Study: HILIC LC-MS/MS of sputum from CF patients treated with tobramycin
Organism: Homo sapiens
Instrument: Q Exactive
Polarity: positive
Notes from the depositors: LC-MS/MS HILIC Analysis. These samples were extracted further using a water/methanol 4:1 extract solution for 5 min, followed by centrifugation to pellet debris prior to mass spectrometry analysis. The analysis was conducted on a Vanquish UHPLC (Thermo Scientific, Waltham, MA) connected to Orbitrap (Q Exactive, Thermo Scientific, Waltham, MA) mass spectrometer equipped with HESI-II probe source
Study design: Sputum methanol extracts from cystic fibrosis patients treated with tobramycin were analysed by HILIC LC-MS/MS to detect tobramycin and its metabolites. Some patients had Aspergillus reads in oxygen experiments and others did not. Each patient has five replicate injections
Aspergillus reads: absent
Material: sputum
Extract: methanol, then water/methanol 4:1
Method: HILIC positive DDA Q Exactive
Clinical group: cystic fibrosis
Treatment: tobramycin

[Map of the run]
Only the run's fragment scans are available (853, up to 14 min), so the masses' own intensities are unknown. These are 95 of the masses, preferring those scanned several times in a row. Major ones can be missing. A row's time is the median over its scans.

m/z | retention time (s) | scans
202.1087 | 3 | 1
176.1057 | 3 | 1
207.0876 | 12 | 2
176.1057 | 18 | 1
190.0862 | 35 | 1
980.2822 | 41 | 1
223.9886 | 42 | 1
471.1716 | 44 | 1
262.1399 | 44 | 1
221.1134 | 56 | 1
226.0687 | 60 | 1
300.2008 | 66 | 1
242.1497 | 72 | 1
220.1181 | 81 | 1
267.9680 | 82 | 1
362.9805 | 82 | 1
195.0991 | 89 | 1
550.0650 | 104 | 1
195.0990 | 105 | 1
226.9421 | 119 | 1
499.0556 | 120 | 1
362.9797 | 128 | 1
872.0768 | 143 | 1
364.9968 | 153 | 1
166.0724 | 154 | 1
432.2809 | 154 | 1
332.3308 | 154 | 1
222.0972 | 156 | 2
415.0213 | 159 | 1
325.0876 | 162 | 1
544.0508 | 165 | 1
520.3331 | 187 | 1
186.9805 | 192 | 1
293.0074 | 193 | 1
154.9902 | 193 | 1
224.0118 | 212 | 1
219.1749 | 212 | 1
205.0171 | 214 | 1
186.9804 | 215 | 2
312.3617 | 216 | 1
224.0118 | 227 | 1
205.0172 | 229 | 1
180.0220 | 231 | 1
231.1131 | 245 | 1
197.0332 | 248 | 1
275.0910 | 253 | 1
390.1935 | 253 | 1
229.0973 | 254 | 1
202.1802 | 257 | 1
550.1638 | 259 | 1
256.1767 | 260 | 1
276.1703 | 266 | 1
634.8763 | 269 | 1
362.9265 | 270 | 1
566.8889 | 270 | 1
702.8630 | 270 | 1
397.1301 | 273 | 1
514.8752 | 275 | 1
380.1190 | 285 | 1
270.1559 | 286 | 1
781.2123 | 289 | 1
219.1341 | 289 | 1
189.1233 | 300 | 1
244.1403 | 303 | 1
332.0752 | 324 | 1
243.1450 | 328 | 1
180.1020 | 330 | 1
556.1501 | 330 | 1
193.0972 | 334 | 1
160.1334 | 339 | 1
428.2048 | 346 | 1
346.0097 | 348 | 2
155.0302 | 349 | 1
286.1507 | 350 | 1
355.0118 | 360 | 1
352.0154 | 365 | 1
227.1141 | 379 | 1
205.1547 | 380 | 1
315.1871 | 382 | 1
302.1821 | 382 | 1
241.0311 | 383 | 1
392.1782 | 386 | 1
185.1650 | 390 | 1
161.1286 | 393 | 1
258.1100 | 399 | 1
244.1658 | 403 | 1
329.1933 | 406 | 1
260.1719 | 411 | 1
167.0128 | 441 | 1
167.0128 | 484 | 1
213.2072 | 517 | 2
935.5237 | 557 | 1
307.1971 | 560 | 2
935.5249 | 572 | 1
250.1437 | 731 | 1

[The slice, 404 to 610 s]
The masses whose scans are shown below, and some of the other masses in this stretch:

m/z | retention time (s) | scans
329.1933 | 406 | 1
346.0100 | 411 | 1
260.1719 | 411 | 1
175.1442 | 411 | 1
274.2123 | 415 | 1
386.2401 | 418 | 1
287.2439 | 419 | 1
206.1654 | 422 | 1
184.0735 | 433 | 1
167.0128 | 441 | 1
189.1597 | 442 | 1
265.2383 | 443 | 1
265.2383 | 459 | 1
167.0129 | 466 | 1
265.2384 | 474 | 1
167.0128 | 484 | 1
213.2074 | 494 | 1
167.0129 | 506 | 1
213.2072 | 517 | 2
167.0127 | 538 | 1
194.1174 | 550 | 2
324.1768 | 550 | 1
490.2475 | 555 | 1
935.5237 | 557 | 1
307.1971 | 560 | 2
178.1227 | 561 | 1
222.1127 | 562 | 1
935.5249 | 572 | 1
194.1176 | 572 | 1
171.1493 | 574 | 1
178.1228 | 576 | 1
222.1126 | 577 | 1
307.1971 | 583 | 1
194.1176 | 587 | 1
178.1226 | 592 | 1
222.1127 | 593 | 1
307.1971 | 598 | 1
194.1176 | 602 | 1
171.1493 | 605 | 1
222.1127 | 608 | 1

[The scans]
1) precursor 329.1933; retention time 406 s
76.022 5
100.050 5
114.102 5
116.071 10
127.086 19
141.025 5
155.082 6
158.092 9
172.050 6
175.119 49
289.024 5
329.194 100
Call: Ion C13H25N6O4+, likely [M+H]+ of C13H24N6O4; structure open. Estimated probability 0.92.
Possible structures for C13H24N6O4 [M+H]+ (probability): 38% H-Gly-Pro-Arg-OH, NCC(=O)N1CCCC1C(=O)NC(CCCN=C(N)N)C(=O)O; 6% prolylglycylarginine, NC(N)=NCCCC(NC(=O)CNC(=O)C1CCCN1)C(=O)O; 56% not listed
Fragment ions: 100.050 C3H6N3O+; 114.102 C5H12N3+; 116.071 C5H10NO2+; 127.086 C6H11N2O+; 155.082 C7H11N2O2+; 158.092 C6H12N3O2+; 172.050 C9H6N3O+; 175.119 C6H15N4O2+; 329.194 precursor

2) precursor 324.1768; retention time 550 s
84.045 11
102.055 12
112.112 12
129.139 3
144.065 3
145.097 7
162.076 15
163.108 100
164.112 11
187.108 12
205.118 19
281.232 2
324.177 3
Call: Ion formula C12H26N3O7+; adduct and structure open. Estimated probability 0.99.
Fragment ions: 84.045 C4H6NO+; 102.055 C4H8NO2+; 112.112 C7H14N+; 145.097 C6H13N2O2+; 162.076 C6H12NO4+; 163.108 C6H15N2O3+; 187.108 C8H15N2O3+; 205.118 C8H17N2O4+; 324.177 precursor

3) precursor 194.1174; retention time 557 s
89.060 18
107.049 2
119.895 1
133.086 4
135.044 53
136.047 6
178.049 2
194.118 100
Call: Ion formula C11H16NO2+; adduct and structure open. Estimated probability 0.99.
Fragment ions: 135.044 C8H7O2+ (C3H9N lost); 194.118 precursor

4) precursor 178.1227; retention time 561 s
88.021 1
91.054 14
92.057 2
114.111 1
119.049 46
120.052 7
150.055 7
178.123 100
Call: Ion formula C11H16NO+; adduct and structure open. Estimated probability 0.96.
Fragment ions: 91.054 C7H7+ (C4H9NO lost); 119.049 C8H7O+ (C3H9N lost); 178.123 precursor

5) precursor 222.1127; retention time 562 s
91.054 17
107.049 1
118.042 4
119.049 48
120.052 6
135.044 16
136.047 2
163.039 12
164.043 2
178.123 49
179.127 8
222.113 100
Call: Ion formula C12H16NO3+; adduct and structure open. Estimated probability 1.00.
Fragment ions: 91.054 C7H7+; 119.049 C8H7O+; 135.044 C8H7O2+ (C4H9NO lost); 163.039 C9H7O3+ (C3H9N lost); 178.123 C11H16NO+ (CO2 lost); 222.113 precursor

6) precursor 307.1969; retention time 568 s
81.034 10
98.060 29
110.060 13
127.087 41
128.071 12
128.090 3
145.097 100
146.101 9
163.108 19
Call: Nebramine, C12H26N4O5, [M+H]+, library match (level 2). SMILES NCC1OC(OC2C(N)CC(N)C(O)C2O)C(N)CC1O Regioisomers cannot be ruled out by MS2.
Fragment ions: 81.034 C5H5O+; 98.060 C5H8NO+; 110.060 C6H8NO+; 127.087 C6H11N2O+; 128.071 C6H10NO2+; 145.097 C6H13N2O2+; 163.108 C6H15N2O3+

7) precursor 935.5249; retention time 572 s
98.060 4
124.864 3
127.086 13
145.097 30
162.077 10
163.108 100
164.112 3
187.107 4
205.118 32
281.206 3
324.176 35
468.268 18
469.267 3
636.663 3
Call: Ion formula C36H75N10O18+; adduct and structure open. Estimated probability 1.00. Class: Organooxygen compounds.
Fragment ions: 127.086 C6H11N2O+; 145.097 C6H13N2O2+; 163.108 C6H15N2O3+; 187.107 C8H15N2O3+; 205.118 C8H17N2O4+; 324.176 C12H26N3O7+

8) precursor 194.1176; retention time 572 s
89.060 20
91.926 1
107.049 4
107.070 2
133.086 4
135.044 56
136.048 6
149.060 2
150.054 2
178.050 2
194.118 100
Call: Ion formula C11H16NO2+; adduct and structure open. Estimated probability 0.99.
Fragment ions: 107.049 C7H7O+ (C4H9NO lost); 135.044 C8H7O2+ (C3H9N lost); 194.118 precursor

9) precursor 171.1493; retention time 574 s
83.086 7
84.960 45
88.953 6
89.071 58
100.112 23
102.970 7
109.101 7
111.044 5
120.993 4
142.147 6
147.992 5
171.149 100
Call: Ion C9H19N2O+, likely [M+H]+ of C9H18N2O; structure open. Estimated probability 0.95.
Fragment ions: 83.086 C6H11+ (C3H8N2O lost); 89.071 C3H9N2O+ (C6H10 lost); 100.112 C6H14N+ (C3H5NO lost); 109.101 C8H13+ (CH6N2O lost); 171.149 precursor

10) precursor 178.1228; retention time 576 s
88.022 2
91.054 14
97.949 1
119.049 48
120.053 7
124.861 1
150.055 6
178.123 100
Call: Ion formula C11H16NO+; adduct and structure open. Estimated probability 0.96.
Fragment ions: 91.054 C7H7+ (C4H9NO lost); 119.049 C8H7O+ (C3H9N lost); 178.123 precursor

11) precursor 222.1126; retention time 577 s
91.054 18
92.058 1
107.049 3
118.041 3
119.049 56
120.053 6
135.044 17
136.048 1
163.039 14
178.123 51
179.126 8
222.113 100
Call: Ion formula C12H16NO3+; adduct and structure open. Estimated probability 1.00.
Fragment ions: 91.054 C7H7+; 107.049 C7H7O+; 119.049 C8H7O+; 135.044 C8H7O2+ (C4H9NO lost); 163.039 C9H7O3+ (C3H9N lost); 178.123 C11H16NO+ (CO2 lost); 222.113 precursor

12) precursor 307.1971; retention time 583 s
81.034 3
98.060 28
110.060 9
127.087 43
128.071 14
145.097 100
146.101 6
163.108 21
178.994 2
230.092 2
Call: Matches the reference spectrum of Nebramine. Formula C12H26N4O5, ion [M+H]+, structure C1(O)C(O)C(N)CC(N)C1OC1OC(CN)C(O)CC1N.
Fragment ions: 81.034 C5H5O+; 98.060 C5H8NO+; 110.060 C6H8NO+; 127.087 C6H11N2O+; 128.071 C6H10NO2+; 145.097 C6H13N2O2+; 163.108 C6H15N2O3+

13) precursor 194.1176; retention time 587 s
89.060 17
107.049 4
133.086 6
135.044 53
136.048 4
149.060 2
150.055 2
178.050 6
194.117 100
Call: Ion formula C11H16NO2+; adduct and structure open. Estimated probability 0.99.
Fragment ions: 107.049 C7H7O+ (C4H9NO lost); 135.044 C8H7O2+ (C3H9N lost); 150.055 C8H8NO2+ (C3H8 lost); 194.117 precursor

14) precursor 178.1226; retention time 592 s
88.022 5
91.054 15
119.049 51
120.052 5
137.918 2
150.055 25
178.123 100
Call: Ion formula C11H16NO+; adduct and structure open. Estimated probability 1.00.
Possible structures for C11H16NO [M]+ (probability): 12% [(E)-2-(4-hydroxyphenyl)ethenyl]-trimethylazanium, C[N+](C)(C)C=Cc1ccc(O)cc1; 10% trimethyl(phenacyl)azanium, C[N+](C)(C)CC(=O)c1ccccc1; 6% trimethyl-(4-methylbenzoyl)azanium, Cc1ccc(C(=O)[N+](C)(C)C)cc1; 5% (2-formylphenyl)methyl-trimethylazanium, C[N+](C)(C)Cc1ccccc1C=O; 67% not listed
Fragment ions: 91.054 C7H7+ (C4H9NO lost); 119.049 C8H7O+ (C3H9N lost); 178.123 precursor

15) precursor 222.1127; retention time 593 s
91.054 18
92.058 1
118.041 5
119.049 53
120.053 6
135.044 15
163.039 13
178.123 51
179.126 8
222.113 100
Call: Ion formula C12H16NO3+; adduct and structure open. Estimated probability 1.00.
Fragment ions: 91.054 C7H7+; 119.049 C8H7O+; 135.044 C8H7O2+ (C4H9NO lost); 163.039 C9H7O3+ (C3H9N lost); 178.123 C11H16NO+ (CO2 lost); 222.113 precursor

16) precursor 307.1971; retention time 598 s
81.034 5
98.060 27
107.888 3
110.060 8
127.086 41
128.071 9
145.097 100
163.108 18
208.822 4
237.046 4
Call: Level 2: Nebramine | C12H26N4O5 | [M+H]+ | NCC1OC(OC2C(N)CC(N)C(O)C2O)C(N)CC1O.
Fragment ions: 81.034 C5H5O+; 98.060 C5H8NO+; 110.060 C6H8NO+; 127.086 C6H11N2O+; 128.071 C6H10NO2+; 145.097 C6H13N2O2+; 163.108 C6H15N2O3+

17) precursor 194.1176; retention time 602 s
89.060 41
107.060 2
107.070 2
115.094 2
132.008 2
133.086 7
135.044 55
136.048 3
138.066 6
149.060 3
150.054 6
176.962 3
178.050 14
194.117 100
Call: Ion C11H16NO2+, likely [M+H]+ of C11H15NO2; structure open. Estimated probability 0.91.
Fragment ions: 135.044 C8H7O2+ (C3H9N lost); 149.060 C9H9O2+ (C2H7N lost); 150.054 C8H8NO2+ (C3H8 lost); 194.117 precursor

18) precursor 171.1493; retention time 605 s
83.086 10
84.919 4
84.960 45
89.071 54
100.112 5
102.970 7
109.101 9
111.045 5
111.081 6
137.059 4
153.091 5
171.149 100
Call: Ion C9H19N2O+, likely [M+H]+ of C9H18N2O; structure open. Estimated probability 0.96.
Possible structures for C9H18N2O [M+H]+ (probability): 18% 2-amino-N-cyclohexylpropanamide, CC(N)C(=O)NC1CCCCC1; 82% not listed
Fragment ions: 83.086 C6H11+ (C3H8N2O lost); 89.071 C3H9N2O+ (C6H10 lost); 100.112 C6H14N+ (C3H5NO lost); 109.101 C8H13+ (CH6N2O lost); 111.081 C7H11O+ (C2H8N2 lost); 171.149 precursor

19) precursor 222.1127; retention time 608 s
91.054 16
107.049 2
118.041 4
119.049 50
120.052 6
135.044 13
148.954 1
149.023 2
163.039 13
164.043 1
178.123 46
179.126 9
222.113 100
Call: Ion formula C12H16NO3+; adduct and structure open. Estimated probability 1.00.
Fragment ions: 91.054 C7H7+; 119.049 C8H7O+; 135.044 C8H7O2+ (C4H9NO lost); 163.039 C9H7O3+ (C3H9N lost); 178.123 C11H16NO+ (CO2 lost); 222.113 precursor

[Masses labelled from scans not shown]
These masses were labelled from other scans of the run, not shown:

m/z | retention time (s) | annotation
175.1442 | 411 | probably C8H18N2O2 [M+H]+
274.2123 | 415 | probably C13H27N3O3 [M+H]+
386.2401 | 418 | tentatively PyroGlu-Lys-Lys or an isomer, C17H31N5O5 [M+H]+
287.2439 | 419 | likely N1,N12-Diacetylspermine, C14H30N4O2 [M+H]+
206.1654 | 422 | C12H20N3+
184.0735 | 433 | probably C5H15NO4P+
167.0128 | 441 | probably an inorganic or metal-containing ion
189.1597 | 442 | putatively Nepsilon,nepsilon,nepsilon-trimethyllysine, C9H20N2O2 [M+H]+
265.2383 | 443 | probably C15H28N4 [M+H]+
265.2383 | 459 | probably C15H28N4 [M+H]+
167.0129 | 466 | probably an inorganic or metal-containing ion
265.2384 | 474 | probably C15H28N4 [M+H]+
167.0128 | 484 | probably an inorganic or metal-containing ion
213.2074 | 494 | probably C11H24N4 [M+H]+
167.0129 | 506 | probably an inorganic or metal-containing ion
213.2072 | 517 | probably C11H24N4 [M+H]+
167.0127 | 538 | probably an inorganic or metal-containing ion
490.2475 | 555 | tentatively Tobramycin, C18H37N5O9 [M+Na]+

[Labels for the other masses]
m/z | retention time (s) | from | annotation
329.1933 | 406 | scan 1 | probably C13H24N6O4 [M+H]+
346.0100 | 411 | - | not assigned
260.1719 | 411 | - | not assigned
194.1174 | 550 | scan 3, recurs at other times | C11H16NO2+ (perhaps background, or a peak's tail)
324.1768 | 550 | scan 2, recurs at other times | C12H26N3O7+ (perhaps background, or a peak's tail)
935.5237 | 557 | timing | probably [2M+H]+ of the molecule that gives 490.2475 (tentatively Tobramycin)
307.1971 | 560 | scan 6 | putatively Nebramine, C12H26N4O5 [M+H]+
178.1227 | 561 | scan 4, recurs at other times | C11H16NO+ (perhaps background, or a peak's tail)
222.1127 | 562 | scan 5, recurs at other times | C12H16NO3+ (perhaps background, or a peak's tail)
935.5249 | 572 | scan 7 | C36H75N10O18+
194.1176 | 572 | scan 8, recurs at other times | C11H16NO2+ (perhaps background, or a peak's tail)
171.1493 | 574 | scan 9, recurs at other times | probably C9H18N2O [M+H]+ (perhaps background, or a peak's tail)
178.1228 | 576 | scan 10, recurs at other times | C11H16NO+ (perhaps background, or a peak's tail)
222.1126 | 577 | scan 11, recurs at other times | C12H16NO3+ (perhaps background, or a peak's tail)
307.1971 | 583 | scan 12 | putatively Nebramine, C12H26N4O5 [M+H]+
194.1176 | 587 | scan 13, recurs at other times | C11H16NO2+ (perhaps background, or a peak's tail)
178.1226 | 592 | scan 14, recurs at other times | C11H16NO+ (perhaps background, or a peak's tail)
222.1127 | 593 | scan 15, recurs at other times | C12H16NO3+ (perhaps background, or a peak's tail)
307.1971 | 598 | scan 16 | putatively Nebramine, C12H26N4O5 [M+H]+
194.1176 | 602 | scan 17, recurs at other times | probably C11H15NO2 [M+H]+ (perhaps background, or a peak's tail)
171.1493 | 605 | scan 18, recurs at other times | probably C9H18N2O [M+H]+ (perhaps background, or a peak's tail)
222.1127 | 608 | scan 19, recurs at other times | C12H16NO3+ (perhaps background, or a peak's tail)

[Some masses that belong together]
- At 555 s, 2 masses probably come from one molecule, tentatively Tobramycin (C18H37N5O9): 490.2475 [M+Na]+ and 935.5237 [2M+H]+.